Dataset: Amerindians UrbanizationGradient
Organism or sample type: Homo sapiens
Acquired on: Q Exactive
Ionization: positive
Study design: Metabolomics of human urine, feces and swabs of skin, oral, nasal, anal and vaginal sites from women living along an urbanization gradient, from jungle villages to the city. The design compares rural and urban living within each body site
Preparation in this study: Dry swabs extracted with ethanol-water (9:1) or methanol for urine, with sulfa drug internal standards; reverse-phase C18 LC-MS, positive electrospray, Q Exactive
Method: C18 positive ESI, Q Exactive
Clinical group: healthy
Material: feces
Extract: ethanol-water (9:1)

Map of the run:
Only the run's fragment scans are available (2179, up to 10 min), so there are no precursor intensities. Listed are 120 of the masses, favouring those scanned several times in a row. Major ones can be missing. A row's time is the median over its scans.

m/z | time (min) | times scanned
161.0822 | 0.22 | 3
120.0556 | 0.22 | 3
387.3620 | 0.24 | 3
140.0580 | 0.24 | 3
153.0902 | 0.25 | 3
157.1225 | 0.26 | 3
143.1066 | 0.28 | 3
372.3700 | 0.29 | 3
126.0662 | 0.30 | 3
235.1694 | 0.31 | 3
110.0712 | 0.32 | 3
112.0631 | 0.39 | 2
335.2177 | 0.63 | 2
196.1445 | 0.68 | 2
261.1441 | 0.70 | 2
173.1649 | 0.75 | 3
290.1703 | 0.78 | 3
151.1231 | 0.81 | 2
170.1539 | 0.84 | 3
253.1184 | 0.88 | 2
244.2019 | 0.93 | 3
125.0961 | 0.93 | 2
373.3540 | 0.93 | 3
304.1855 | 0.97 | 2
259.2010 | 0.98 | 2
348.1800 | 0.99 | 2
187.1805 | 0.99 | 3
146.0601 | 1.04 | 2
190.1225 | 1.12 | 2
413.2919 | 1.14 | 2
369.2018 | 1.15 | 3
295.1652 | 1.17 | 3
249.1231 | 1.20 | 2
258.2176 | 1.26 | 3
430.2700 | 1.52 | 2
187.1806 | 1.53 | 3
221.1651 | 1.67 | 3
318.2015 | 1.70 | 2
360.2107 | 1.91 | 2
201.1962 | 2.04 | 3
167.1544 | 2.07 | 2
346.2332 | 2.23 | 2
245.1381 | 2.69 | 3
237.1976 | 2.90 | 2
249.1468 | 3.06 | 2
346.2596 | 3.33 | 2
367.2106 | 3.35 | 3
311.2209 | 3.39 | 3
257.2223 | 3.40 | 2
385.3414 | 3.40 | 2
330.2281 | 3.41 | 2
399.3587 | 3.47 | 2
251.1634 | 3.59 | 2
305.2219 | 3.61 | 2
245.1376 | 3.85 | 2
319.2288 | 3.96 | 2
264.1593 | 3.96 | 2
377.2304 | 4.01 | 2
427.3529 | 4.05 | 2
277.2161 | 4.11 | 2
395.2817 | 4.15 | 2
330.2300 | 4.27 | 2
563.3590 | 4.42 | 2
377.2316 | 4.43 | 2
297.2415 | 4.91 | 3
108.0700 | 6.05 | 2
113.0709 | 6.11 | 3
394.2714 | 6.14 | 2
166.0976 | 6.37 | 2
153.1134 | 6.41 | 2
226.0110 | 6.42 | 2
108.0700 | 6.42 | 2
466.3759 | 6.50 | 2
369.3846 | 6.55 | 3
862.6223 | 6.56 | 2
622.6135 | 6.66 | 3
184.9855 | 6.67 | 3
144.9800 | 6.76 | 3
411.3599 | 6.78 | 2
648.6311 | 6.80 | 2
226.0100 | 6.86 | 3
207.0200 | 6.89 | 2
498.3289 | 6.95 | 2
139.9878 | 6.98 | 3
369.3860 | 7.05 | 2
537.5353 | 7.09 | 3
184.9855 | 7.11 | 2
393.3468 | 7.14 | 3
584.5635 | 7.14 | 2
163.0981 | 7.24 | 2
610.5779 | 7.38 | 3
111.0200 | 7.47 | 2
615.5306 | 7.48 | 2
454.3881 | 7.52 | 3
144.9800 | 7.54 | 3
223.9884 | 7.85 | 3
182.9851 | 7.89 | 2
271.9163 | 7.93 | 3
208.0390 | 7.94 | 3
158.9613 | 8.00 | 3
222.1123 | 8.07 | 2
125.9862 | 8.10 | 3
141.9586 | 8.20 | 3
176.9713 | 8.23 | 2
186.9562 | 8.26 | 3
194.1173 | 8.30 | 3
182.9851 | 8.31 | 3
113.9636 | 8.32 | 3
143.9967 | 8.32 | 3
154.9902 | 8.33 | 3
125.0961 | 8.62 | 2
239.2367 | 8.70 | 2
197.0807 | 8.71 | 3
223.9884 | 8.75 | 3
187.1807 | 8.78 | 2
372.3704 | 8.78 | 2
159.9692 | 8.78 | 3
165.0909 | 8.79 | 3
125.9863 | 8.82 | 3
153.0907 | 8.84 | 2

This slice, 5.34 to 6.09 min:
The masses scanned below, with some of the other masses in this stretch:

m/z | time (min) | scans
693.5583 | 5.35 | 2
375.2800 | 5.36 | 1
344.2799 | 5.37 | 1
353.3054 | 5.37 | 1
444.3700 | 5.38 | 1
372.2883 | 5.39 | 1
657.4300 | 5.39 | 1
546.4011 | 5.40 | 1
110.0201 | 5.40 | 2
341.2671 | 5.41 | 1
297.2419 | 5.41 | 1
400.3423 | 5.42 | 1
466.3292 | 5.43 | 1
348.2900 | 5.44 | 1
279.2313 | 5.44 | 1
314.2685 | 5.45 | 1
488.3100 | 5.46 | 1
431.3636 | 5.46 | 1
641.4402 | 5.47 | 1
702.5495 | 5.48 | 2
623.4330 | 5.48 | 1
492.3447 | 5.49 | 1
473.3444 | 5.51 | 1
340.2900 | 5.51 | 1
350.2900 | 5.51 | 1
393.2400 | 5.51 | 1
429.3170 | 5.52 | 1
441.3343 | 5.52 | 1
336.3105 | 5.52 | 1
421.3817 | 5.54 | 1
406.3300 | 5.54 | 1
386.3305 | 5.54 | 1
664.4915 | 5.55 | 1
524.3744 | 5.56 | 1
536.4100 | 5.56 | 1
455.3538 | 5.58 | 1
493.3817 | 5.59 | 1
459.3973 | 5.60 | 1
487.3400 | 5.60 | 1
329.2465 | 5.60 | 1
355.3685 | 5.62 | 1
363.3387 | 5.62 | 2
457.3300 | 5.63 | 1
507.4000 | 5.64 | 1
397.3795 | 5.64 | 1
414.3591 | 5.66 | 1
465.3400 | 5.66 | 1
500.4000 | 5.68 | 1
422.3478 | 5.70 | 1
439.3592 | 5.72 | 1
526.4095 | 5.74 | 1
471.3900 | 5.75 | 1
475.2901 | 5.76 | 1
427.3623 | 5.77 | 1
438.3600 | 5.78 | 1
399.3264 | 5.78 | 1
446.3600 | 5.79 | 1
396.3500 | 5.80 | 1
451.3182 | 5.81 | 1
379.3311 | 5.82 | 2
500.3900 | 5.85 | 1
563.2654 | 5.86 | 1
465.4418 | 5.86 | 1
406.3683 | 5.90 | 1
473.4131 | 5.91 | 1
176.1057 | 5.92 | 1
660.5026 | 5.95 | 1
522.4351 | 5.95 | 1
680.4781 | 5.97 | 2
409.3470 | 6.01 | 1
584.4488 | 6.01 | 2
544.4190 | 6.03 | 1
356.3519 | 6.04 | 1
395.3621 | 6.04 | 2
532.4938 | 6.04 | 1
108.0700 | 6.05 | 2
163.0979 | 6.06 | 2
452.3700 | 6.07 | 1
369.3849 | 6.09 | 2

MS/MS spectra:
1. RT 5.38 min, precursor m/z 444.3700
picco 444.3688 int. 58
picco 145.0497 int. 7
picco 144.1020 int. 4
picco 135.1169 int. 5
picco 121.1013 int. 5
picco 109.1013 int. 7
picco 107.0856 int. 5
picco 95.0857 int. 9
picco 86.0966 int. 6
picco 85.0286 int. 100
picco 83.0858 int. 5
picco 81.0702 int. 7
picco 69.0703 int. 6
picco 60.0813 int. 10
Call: acylcarnitine; CAR 18:0;O; C25H49NO5; [M+H]+. Only the carbons, unsaturation and extra oxygens of the chain are known.
Peaks: 60.0813 = C3H10N+ | 69.0703 = C5H9+ | 81.0702 = C6H9+ | 83.0858 = C6H11+ | 85.0286 = C4H5O2+ | 86.0966 = C5H12N+ | 95.0857 = C7H11+ | 107.0856 = C8H11+ | 109.1013 = C8H13+ | 135.1169 = C10H15+ | 144.1020 = C7H14NO2+ | 145.0497 = C6H9O4+ | 444.3688 = C25H50NO5+ (precursor)

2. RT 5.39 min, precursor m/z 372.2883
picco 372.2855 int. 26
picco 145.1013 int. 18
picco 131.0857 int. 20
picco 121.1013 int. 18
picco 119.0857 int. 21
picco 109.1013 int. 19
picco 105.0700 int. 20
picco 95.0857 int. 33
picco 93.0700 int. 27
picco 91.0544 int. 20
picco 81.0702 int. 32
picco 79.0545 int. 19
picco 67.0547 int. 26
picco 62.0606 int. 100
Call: NAE 22:6, C24H37NO2, [M+H]+; N-acylethanolamine by its class-specific fragments.
Peaks: 62.0606 = C2H8NO+ | 67.0547 = C5H7+ | 79.0545 = C6H7+ | 81.0702 = C6H9+ | 91.0544 = C7H7+ | 93.0700 = C7H9+ | 95.0857 = C7H11+ | 105.0700 = C8H9+ | 109.1013 = C8H13+ | 119.0857 = C9H11+ | 131.0857 = C10H11+ | 145.1013 = C11H13+

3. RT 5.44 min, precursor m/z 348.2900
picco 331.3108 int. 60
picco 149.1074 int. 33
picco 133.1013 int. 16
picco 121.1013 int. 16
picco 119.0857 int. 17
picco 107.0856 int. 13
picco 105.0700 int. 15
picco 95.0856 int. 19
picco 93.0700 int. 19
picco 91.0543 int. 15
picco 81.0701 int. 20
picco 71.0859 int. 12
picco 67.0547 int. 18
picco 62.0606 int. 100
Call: NAE 20:4, C22H37NO2, [M+H]+; N-acylethanolamine by its class-specific fragments. The chain is known only by its carbons and double bonds.
Peaks: 62.0606 = C2H8NO+ | 67.0547 = C5H7+ | 71.0859 = C5H11+ | 81.0701 = C6H9+ | 91.0543 = C7H7+ | 93.0700 = C7H9+ | 95.0856 = C7H11+ | 105.0700 = C8H9+ | 107.0856 = C8H11+ | 119.0857 = C9H11+ | 133.1013 = C10H13+

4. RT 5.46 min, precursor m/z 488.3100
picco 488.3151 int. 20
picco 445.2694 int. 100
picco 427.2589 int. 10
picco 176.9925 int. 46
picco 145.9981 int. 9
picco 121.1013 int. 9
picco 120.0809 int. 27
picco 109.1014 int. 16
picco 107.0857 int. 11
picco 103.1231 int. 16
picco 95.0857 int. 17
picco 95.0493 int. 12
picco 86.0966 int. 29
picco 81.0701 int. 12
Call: Probably LPE O-18:1, C23H48NO6P, as [M+Na]+.
Peaks: 81.0701 = C6H9+ | 86.0966 = C5H12N+ | 95.0493 = C6H7O+ | 95.0857 = C7H11+ | 107.0857 = C8H11+ | 109.1014 = C8H13+ | 120.0809 = C8H10N+ | 145.9981 = C2H6NNaO3P+ | 176.9925 = C3H7NaO5P+ | 427.2589 = C21H41NaO5P+ | 445.2694 = C21H43NaO6P+ | 488.3151 = C23H48NNaO6P+ (precursor)

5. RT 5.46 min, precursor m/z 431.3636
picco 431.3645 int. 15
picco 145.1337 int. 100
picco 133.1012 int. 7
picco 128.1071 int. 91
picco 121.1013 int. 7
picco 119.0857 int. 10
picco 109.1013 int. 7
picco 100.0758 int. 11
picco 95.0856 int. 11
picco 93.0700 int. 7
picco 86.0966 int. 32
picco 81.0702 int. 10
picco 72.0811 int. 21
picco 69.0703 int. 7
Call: Likely formula C27H46N2O2 ([M+H]+, ion C27H47N2O2+).
Peaks: 69.0703 = C5H9+ | 72.0811 = C4H10N+ | 81.0702 = C6H9+ | 86.0966 = C5H12N+ | 93.0700 = C7H9+ | 95.0856 = C7H11+ | 100.0758 = C5H10NO+ | 109.1013 = C8H13+ | 119.0857 = C9H11+ | 128.1071 = C7H14NO+ | 133.1012 = C10H13+ | 145.1337 = C7H17N2O+ | 431.3645 = C27H47N2O2+ (precursor)

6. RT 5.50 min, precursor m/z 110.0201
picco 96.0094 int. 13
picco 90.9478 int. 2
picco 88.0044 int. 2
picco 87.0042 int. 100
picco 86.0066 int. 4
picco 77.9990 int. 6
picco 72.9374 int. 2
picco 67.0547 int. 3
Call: Reads as inorganic or metal-containing ion. A better scan would help confirm this.

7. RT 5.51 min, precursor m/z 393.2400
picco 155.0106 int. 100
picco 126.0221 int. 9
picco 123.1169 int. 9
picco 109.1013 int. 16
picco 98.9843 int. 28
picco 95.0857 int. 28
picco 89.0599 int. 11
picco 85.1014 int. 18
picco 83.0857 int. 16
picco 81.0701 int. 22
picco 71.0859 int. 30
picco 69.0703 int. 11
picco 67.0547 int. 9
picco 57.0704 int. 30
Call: Composition C19H38O6P+; not identified further. Class: Glycerophospholipids.
Peaks: 57.0704 = C4H9+ | 67.0547 = C5H7+ | 69.0703 = C5H9+ | 71.0859 = C5H11+ | 81.0701 = C6H9+ | 83.0857 = C6H11+ | 85.1014 = C6H13+ | 89.0599 = C4H9O2+ | 95.0857 = C7H11+ | 98.9843 = H4O4P+ | 109.1013 = C8H13+ | 123.1169 = C9H15+ | 155.0106 = C3H8O5P+

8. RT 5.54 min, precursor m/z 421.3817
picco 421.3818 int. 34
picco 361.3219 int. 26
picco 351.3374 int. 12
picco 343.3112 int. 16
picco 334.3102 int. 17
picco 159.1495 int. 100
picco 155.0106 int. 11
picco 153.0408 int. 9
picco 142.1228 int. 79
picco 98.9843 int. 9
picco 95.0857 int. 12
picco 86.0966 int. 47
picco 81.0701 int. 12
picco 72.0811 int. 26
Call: Low-mass fragments fit 95.0857 C7H11+, 86.0966 C5H12N+, 81.0701 C6H9+, 72.0811 C4H10N+.

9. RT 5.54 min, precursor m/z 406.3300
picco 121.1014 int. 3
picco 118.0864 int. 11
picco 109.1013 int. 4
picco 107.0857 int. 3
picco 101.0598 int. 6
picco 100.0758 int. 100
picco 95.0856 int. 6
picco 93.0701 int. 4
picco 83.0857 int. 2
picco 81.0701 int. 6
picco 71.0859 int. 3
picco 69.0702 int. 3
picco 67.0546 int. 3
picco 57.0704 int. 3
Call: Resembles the [M+H]+ spectrum of FA 20:3 amide of gamma-aminobutyric acid (m/z 392.3159); the precursor differs by +CH2. So [M+H]+ of C25H43NO3. Suggests one more CH2 (methylated form or homolog). The link is tentative.
Peaks: 81.0701 = C6H9+ | 83.0857 = C6H11+ | 93.0701 = C7H9+ | 95.0856 = C7H11+ | 100.0758 = C5H10NO+ | 101.0598 = C5H9O2+ | 107.0857 = C8H11+ | 109.1013 = C8H13+ | 118.0864 = C5H12NO2+

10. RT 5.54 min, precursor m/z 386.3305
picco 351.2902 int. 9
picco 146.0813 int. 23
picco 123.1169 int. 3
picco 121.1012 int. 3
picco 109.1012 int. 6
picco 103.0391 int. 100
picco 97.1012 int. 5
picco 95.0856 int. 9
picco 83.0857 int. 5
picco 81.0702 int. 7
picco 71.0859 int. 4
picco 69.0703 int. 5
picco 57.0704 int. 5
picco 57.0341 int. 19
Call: Low-mass fragments fit 146.0813 C6H12NO3+, 109.1012 C8H13+, 103.0391 C4H7O3+, 97.1012 C7H13+, 95.0856 C7H11+, 81.0702 C6H9+, 69.0703 C5H9+, 57.0341 C3H5O+.

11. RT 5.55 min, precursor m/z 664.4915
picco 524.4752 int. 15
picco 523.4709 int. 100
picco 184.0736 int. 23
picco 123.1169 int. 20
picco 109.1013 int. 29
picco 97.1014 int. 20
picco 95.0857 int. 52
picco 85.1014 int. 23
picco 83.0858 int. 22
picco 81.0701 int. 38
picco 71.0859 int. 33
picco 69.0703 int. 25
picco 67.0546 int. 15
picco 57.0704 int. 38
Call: Composition C35H71NO8P+; not identified further. Class: Glycerophospholipids.
Peaks: 57.0704 = C4H9+ | 67.0546 = C5H7+ | 69.0703 = C5H9+ | 71.0859 = C5H11+ | 81.0701 = C6H9+ | 83.0858 = C6H11+ | 85.1014 = C6H13+ | 95.0857 = C7H11+ | 97.1014 = C7H13+ | 109.1013 = C8H13+ | 123.1169 = C9H15+ | 184.0736 = C5H15NO4P+ | 523.4709 = C33H63O4+

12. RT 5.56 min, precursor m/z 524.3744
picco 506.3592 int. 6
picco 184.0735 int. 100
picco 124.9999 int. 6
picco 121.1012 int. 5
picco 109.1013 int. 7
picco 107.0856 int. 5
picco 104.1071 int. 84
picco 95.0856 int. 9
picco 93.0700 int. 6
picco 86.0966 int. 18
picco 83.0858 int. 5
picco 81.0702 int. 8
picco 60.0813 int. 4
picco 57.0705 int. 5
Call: C26H54NO7P, [M+H]+: LPC 18:0 or an isomer (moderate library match). Branching and the place of the chain on the backbone are not determined. Compound class: lysophosphatidylcholine.
Peaks: 81.0702 = C6H9+ | 86.0966 = C5H12N+ | 95.0856 = C7H11+ | 104.1071 = C5H14NO+ | 124.9999 = C2H6O4P+ | 184.0735 = C5H15NO4P+ | 506.3592 = C26H53NO6P+

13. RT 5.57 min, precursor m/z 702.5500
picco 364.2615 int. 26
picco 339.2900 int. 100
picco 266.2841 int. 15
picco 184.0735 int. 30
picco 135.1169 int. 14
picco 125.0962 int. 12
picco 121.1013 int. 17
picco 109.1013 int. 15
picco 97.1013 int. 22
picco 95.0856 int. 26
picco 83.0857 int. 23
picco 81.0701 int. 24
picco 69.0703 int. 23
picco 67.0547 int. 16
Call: Low-mass fragments fit 135.1169 C10H15+, 109.1013 C8H13+, 97.1013 C7H13+, 95.0856 C7H11+, 83.0857 C6H11+, 81.0701 C6H9+, 69.0703 C5H9+, 67.0547 C5H7+.

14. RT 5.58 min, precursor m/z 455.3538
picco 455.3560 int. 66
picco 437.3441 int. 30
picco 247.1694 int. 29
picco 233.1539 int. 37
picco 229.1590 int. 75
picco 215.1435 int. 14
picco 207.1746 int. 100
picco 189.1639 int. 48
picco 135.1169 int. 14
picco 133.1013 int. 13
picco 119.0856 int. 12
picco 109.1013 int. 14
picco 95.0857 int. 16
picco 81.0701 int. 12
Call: Mass differences fit H2O to 437.3441. Candidate ion formulas, none certain: C30H47O3+, score 0.84. If C30H47O3+: fragment formulas: 437.3441 C30H45O2+, 247.1694 C16H23O2+, 233.1539 C15H21O2+, 229.1590 C16H21O+, 215.1435 C15H19O+, 207.1746 C14H23O+, 189.1639 C14H21+, 135.1169 C10H15+, 133.1013 C10H13+, 119.0856 C9H11+, 109.1013 C8H13+, 95.0857 C7H11+, 81.0701 C6H9+. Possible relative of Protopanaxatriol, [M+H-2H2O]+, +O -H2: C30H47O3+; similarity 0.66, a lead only.

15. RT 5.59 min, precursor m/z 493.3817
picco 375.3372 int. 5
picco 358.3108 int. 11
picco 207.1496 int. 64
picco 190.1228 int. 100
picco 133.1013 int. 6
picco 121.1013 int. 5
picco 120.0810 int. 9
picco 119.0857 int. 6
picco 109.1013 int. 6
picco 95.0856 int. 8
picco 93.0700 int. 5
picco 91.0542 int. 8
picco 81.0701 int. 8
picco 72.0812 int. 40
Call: Low-mass fragments fit 133.1013 C10H13+, 120.0810 C8H10N+, 119.0857 C9H11+, 109.1013 C8H13+, 95.0856 C7H11+, 93.0700 C7H9+, 91.0542 C7H7+, 81.0701 C6H9+, 72.0812 C4H10N+.

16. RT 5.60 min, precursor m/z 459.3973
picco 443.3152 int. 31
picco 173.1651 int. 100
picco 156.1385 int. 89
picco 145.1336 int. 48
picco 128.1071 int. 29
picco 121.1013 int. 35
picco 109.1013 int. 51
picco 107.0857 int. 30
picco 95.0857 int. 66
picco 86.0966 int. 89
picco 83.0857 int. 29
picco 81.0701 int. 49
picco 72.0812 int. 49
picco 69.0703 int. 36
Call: Low-mass fragments fit 109.1013 C8H13+, 107.0857 C8H11+, 95.0857 C7H11+, 86.0966 C5H12N+, 83.0857 C6H11+, 81.0701 C6H9+, 72.0812 C4H10N+, 69.0703 C5H9+. Candidate ion formulas, none certain: C26H55N2O2S+, score 0.08.

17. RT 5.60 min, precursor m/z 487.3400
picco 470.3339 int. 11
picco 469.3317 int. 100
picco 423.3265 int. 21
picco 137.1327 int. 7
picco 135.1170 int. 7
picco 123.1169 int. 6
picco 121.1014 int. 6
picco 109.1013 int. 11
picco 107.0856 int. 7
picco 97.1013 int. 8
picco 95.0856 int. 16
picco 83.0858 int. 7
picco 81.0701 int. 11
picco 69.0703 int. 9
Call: Precursor ion composition C30H47O5+; no structure assigned.
Peaks: 69.0703 = C5H9+ | 81.0701 = C6H9+ | 83.0858 = C6H11+ | 95.0856 = C7H11+ | 97.1013 = C7H13+ | 107.0856 = C8H11+ | 109.1013 = C8H13+ | 123.1169 = C9H15+ | 135.1170 = C10H15+ | 137.1327 = C10H17+ | 423.3265 = C29H43O2+ | 469.3317 = C30H45O4+

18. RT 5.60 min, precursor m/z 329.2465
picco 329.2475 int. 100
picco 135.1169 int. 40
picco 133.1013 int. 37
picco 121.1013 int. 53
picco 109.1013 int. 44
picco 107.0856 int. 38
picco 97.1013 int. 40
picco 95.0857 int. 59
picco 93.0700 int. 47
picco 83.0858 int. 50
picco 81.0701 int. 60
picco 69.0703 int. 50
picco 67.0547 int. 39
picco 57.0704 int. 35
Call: Composition C22H33O2+; not identified further. Class: Fatty Acyls.
Peaks: 57.0704 = C4H9+ | 67.0547 = C5H7+ | 69.0703 = C5H9+ | 81.0701 = C6H9+ | 83.0858 = C6H11+ | 93.0700 = C7H9+ | 95.0857 = C7H11+ | 97.1013 = C7H13+ | 107.0856 = C8H11+ | 109.1013 = C8H13+ | 133.1013 = C10H13+ | 135.1169 = C10H15+ | 329.2475 = C22H33O2+ (precursor)

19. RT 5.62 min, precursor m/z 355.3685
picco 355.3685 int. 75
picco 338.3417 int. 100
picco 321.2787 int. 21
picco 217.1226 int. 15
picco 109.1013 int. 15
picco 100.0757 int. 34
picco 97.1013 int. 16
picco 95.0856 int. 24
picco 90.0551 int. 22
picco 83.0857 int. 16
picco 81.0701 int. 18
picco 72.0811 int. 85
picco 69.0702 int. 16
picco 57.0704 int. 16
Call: [M+H]+, C22H46N2O, CCCCCCCCCCCCCCCCCC(=O)NCCCCN, putrescine-C18:0 [level 2] Chain isomers are possible.
Peaks: 57.0704 = C4H9+ | 69.0702 = C5H9+ | 72.0811 = C4H10N+ | 81.0701 = C6H9+ | 83.0857 = C6H11+ | 95.0856 = C7H11+ | 97.1013 = C7H13+ | 100.0757 = C5H10NO+ | 109.1013 = C8H13+ | 338.3417 = C22H44NO+ | 355.3685 = C22H47N2O+ (precursor)

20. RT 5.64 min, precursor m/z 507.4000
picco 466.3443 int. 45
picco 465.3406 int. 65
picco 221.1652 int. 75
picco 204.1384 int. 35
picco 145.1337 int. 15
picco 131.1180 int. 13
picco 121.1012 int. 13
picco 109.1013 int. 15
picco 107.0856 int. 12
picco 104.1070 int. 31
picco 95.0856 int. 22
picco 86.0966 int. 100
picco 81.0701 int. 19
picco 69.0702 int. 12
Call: Ion formula probably C26H55N2O7+. Another ion of the same compound would help confirm this.
Peaks: 69.0702 = C5H9+ | 81.0701 = C6H9+ | 86.0966 = C5H12N+ | 95.0856 = C7H11+ | 104.1070 = C5H14NO+ | 107.0856 = C8H11+ | 109.1013 = C8H13+ | 131.1180 = C6H15N2O+ | 145.1337 = C7H17N2O+ | 204.1384 = C13H18NO+ | 221.1652 = C13H21N2O+

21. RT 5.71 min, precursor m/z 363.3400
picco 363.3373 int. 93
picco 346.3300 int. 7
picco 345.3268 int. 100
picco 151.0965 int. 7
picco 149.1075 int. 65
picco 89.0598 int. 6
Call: Low-mass fragments fit 149.1075 C9H13N2+, 89.0598 C4H9O2+.

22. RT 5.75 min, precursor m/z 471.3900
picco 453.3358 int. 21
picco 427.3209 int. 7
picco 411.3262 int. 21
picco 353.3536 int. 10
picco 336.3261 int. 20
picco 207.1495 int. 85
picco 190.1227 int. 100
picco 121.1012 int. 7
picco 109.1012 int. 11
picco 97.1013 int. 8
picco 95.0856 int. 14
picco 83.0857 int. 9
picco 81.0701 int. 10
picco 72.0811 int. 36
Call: Low-mass fragments fit 109.1012 C8H13+, 97.1013 C7H13+, 95.0856 C7H11+, 83.0857 C6H11+, 81.0701 C6H9+, 72.0811 C4H10N+. Candidate ion formulas, none certain: C25H51N4O4+, score 0.15.

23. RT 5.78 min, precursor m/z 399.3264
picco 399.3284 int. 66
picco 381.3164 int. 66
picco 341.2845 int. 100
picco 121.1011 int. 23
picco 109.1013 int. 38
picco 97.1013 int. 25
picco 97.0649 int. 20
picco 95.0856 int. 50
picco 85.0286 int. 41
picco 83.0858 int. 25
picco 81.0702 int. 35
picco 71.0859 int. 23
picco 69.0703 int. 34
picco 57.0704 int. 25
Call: Ion formula probably C27H43O2+. A better scan would help confirm this.
Peaks: 57.0704 = C4H9+ | 69.0703 = C5H9+ | 71.0859 = C5H11+ | 81.0702 = C6H9+ | 83.0858 = C6H11+ | 85.0286 = C4H5O2+ | 95.0856 = C7H11+ | 97.0649 = C6H9O+ | 97.1013 = C7H13+ | 109.1013 = C8H13+ | 341.2845 = C24H37O+ | 381.3164 = C27H41O+ | 399.3284 = C27H43O2+ (precursor)

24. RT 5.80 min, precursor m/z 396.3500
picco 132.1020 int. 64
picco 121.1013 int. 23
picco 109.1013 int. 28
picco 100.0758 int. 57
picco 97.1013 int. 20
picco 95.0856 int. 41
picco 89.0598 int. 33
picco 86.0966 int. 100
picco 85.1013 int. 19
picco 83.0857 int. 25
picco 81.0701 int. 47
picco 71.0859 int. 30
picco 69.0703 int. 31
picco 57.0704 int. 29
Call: Low-mass fragments fit 109.1013 C8H13+, 97.1013 C7H13+, 95.0856 C7H11+, 89.0598 C4H9O2+, 86.0966 C5H12N+, 85.1013 C6H13+, 83.0857 C6H11+, 81.0701 C6H9+, 71.0859 C5H11+, 69.0703 C5H9+, 57.0704 C4H9+.

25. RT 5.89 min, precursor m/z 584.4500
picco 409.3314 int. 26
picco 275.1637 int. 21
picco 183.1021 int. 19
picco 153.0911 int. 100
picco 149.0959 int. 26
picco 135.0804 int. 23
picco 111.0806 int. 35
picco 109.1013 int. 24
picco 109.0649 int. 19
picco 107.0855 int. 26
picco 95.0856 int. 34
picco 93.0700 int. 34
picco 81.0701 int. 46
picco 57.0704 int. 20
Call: Likely formula C33H58O7 ([M+NH4]+, ion C33H62NO7+).
Peaks: 57.0704 = C4H9+ | 81.0701 = C6H9+ | 93.0700 = C7H9+ | 95.0856 = C7H11+ | 107.0855 = C8H11+ | 109.0649 = C7H9O+ | 109.1013 = C8H13+ | 111.0806 = C7H11O+ | 135.0804 = C9H11O+ | 149.0959 = C10H13O+ | 153.0911 = C9H13O2+ | 183.1021 = C10H15O3+ | 275.1637 = C17H23O3+ | 409.3314 = C25H45O4+

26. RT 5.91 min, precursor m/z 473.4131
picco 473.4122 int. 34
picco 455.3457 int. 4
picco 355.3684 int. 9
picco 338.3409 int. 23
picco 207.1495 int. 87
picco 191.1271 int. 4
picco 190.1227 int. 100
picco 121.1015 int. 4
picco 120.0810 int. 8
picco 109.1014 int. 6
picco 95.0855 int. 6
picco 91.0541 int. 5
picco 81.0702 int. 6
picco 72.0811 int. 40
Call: Low-mass fragments fit 120.0810 C8H10N+, 109.1014 C8H13+, 95.0855 C7H11+, 91.0541 C7H7+, 81.0702 C6H9+, 72.0811 C4H10N+. Candidate ion formulas, none certain: C27H57N2O2S+, score 0.08.

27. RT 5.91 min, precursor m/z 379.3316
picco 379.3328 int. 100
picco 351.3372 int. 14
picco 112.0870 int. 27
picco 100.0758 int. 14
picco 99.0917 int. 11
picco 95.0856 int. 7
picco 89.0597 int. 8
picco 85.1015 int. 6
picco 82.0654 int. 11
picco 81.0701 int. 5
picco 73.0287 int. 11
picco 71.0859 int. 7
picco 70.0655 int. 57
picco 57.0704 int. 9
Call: Mass differences fit CO to 351.3372. Low-mass fragments fit 99.0917 C5H11N2+, 95.0856 C7H11+, 89.0597 C4H9O2+, 85.1015 C6H13+, 82.0654 C5H8N+, 81.0701 C6H9+, 73.0287 C3H5O2+, 71.0859 C5H11+, 70.0655 C4H8N+, 57.0704 C4H9+.

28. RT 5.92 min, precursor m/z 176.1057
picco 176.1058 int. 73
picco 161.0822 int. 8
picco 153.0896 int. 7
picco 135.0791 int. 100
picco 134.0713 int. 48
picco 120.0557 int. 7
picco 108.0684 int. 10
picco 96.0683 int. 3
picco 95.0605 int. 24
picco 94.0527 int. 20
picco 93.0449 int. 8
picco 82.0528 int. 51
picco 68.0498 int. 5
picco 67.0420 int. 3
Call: Low-mass fragments fit 134.0713 C7H8N3+.

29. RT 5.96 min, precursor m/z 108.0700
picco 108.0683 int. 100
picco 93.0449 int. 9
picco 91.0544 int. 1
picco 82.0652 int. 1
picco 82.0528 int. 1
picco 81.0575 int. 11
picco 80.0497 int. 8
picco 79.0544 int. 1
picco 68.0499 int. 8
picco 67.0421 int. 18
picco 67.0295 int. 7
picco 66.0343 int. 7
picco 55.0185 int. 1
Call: Low-mass fragments fit 93.0449 C5H5N2+, 80.0497 C5H6N+, 68.0499 C4H6N+, 67.0295 C3H3N2+, 66.0343 C4H4N+.

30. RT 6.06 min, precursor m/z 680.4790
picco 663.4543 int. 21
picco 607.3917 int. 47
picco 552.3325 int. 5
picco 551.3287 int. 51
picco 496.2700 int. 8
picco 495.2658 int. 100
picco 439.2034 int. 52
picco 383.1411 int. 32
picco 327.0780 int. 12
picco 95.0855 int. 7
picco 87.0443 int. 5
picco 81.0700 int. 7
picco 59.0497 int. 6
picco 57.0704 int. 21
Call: [M+NH4]+ of C42H63O4P, probably Tris(2,4-di-tert-butylphenyl)phosphate, CC(C)(C)c1ccc(OP(=O)(Oc2ccc(C(C)(C)C)cc2C(C)(C)C)Oc2ccc(C(C)(C)C)cc2C(C)(C)C)c(C(C)(C)C)c1. Class: Organic phosphoric acids and derivatives.
Peaks: 57.0704 = C4H9+ | 59.0497 = C3H7O+ | 81.0700 = C6H9+ | 95.0855 = C7H11+ | 327.0780 = C18H16O4P+ | 383.1411 = C22H24O4P+ | 439.2034 = C26H32O4P+ | 495.2658 = C30H40O4P+ | 551.3287 = C34H48O4P+ | 607.3917 = C38H56O4P+ | 663.4543 = C42H64O4P+
Candidates for C42H63O4P [M+NH4]+, with the chance of each: Tris(2,4-di-tert-butylphenyl)phosphate, CC(C)(C)c1ccc(OP(=O)(Oc2ccc(C(C)(C)C)cc2C(C)(C)C)Oc2ccc(C(C)(C)C)cc2C(C)(C)C)c(C(C)(C)C)c1 (0.83) | not listed (0.17)

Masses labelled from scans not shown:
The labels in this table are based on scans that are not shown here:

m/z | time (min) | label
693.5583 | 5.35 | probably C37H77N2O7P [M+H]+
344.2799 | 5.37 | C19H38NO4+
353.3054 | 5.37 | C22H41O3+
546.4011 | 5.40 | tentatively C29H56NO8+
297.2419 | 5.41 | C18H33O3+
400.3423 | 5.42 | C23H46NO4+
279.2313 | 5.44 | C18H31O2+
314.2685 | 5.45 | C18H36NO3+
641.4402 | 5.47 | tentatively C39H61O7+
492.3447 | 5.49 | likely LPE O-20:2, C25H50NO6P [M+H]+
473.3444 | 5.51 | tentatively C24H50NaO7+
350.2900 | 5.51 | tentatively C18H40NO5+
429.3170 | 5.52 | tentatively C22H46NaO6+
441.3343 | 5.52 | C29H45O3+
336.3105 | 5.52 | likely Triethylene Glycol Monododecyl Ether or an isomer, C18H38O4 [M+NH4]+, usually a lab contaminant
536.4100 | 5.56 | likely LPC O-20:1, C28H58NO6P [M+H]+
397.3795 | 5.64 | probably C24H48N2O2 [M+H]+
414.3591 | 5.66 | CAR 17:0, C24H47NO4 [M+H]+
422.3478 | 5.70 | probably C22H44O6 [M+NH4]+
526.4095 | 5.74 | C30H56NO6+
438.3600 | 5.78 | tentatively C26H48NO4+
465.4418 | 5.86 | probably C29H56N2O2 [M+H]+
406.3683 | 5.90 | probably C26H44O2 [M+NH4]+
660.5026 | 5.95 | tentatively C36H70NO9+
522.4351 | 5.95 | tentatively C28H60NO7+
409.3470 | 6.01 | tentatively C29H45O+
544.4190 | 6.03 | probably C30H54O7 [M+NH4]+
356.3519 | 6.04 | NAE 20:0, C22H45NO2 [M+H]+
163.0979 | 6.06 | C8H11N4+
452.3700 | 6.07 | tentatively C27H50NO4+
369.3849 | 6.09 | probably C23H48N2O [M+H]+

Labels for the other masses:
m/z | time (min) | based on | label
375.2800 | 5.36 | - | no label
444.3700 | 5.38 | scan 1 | CAR 18:0;O, C25H49NO5 [M+H]+
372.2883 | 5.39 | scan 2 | NAE 22:6, C24H37NO2 [M+H]+
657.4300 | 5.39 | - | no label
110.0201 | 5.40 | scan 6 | probably an inorganic or metal-containing ion
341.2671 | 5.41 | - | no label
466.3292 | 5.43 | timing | probably [M+H]+ of the molecule that gives 488.3100 (likely LPE O-18:1)
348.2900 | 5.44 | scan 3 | NAE 20:4, C22H37NO2 [M+H]+
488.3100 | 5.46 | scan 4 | likely LPE O-18:1, C23H48NO6P [M+Na]+
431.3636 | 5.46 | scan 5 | probably C27H46N2O2 [M+H]+
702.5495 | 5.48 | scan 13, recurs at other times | no label (perhaps background, or a peak's tail)
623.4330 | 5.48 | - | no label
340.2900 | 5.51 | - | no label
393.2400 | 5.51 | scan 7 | C19H38O6P+
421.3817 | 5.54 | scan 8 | no label
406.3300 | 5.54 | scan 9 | probably C25H43NO3 [M+H]+
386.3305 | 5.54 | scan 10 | no label
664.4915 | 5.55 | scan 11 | C35H71NO8P+
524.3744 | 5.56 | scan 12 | tentatively LPC 18:0 or an isomer, C26H54NO7P [M+H]+
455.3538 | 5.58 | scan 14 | no label
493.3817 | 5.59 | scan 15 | no label
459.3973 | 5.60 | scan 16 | no label
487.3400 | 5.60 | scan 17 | C30H47O5+
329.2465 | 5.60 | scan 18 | C22H33O2+
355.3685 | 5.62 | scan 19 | putatively putrescine-C18:0 or an isomer, C22H46N2O [M+H]+
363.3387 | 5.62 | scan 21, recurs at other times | no label (perhaps background, or a peak's tail)
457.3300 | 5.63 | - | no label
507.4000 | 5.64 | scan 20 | tentatively C26H55N2O7+
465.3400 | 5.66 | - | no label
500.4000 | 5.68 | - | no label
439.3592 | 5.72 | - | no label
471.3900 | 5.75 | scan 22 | no label
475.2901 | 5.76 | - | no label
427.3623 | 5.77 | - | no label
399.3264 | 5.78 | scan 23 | tentatively C27H43O2+
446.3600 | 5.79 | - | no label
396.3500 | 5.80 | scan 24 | no label
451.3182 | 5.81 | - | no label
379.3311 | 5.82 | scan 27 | no label
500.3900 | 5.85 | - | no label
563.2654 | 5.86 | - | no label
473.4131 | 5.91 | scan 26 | no label
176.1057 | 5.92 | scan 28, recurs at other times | no label (perhaps background, or a peak's tail)
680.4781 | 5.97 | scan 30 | likely Tris(2,4-di-tert-butylphenyl)phosphate, C42H63O4P [M+NH4]+, usually a lab contaminant
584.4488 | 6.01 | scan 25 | probably C33H58O7 [M+NH4]+
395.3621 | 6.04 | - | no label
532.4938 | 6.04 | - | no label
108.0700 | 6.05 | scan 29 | no label

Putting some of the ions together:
- At 5.46 min, 2 masses probably come from one molecule, likely LPE O-18:1 (C23H48NO6P): 488.3100 [M+Na]+ and 466.3292 [M+H]+.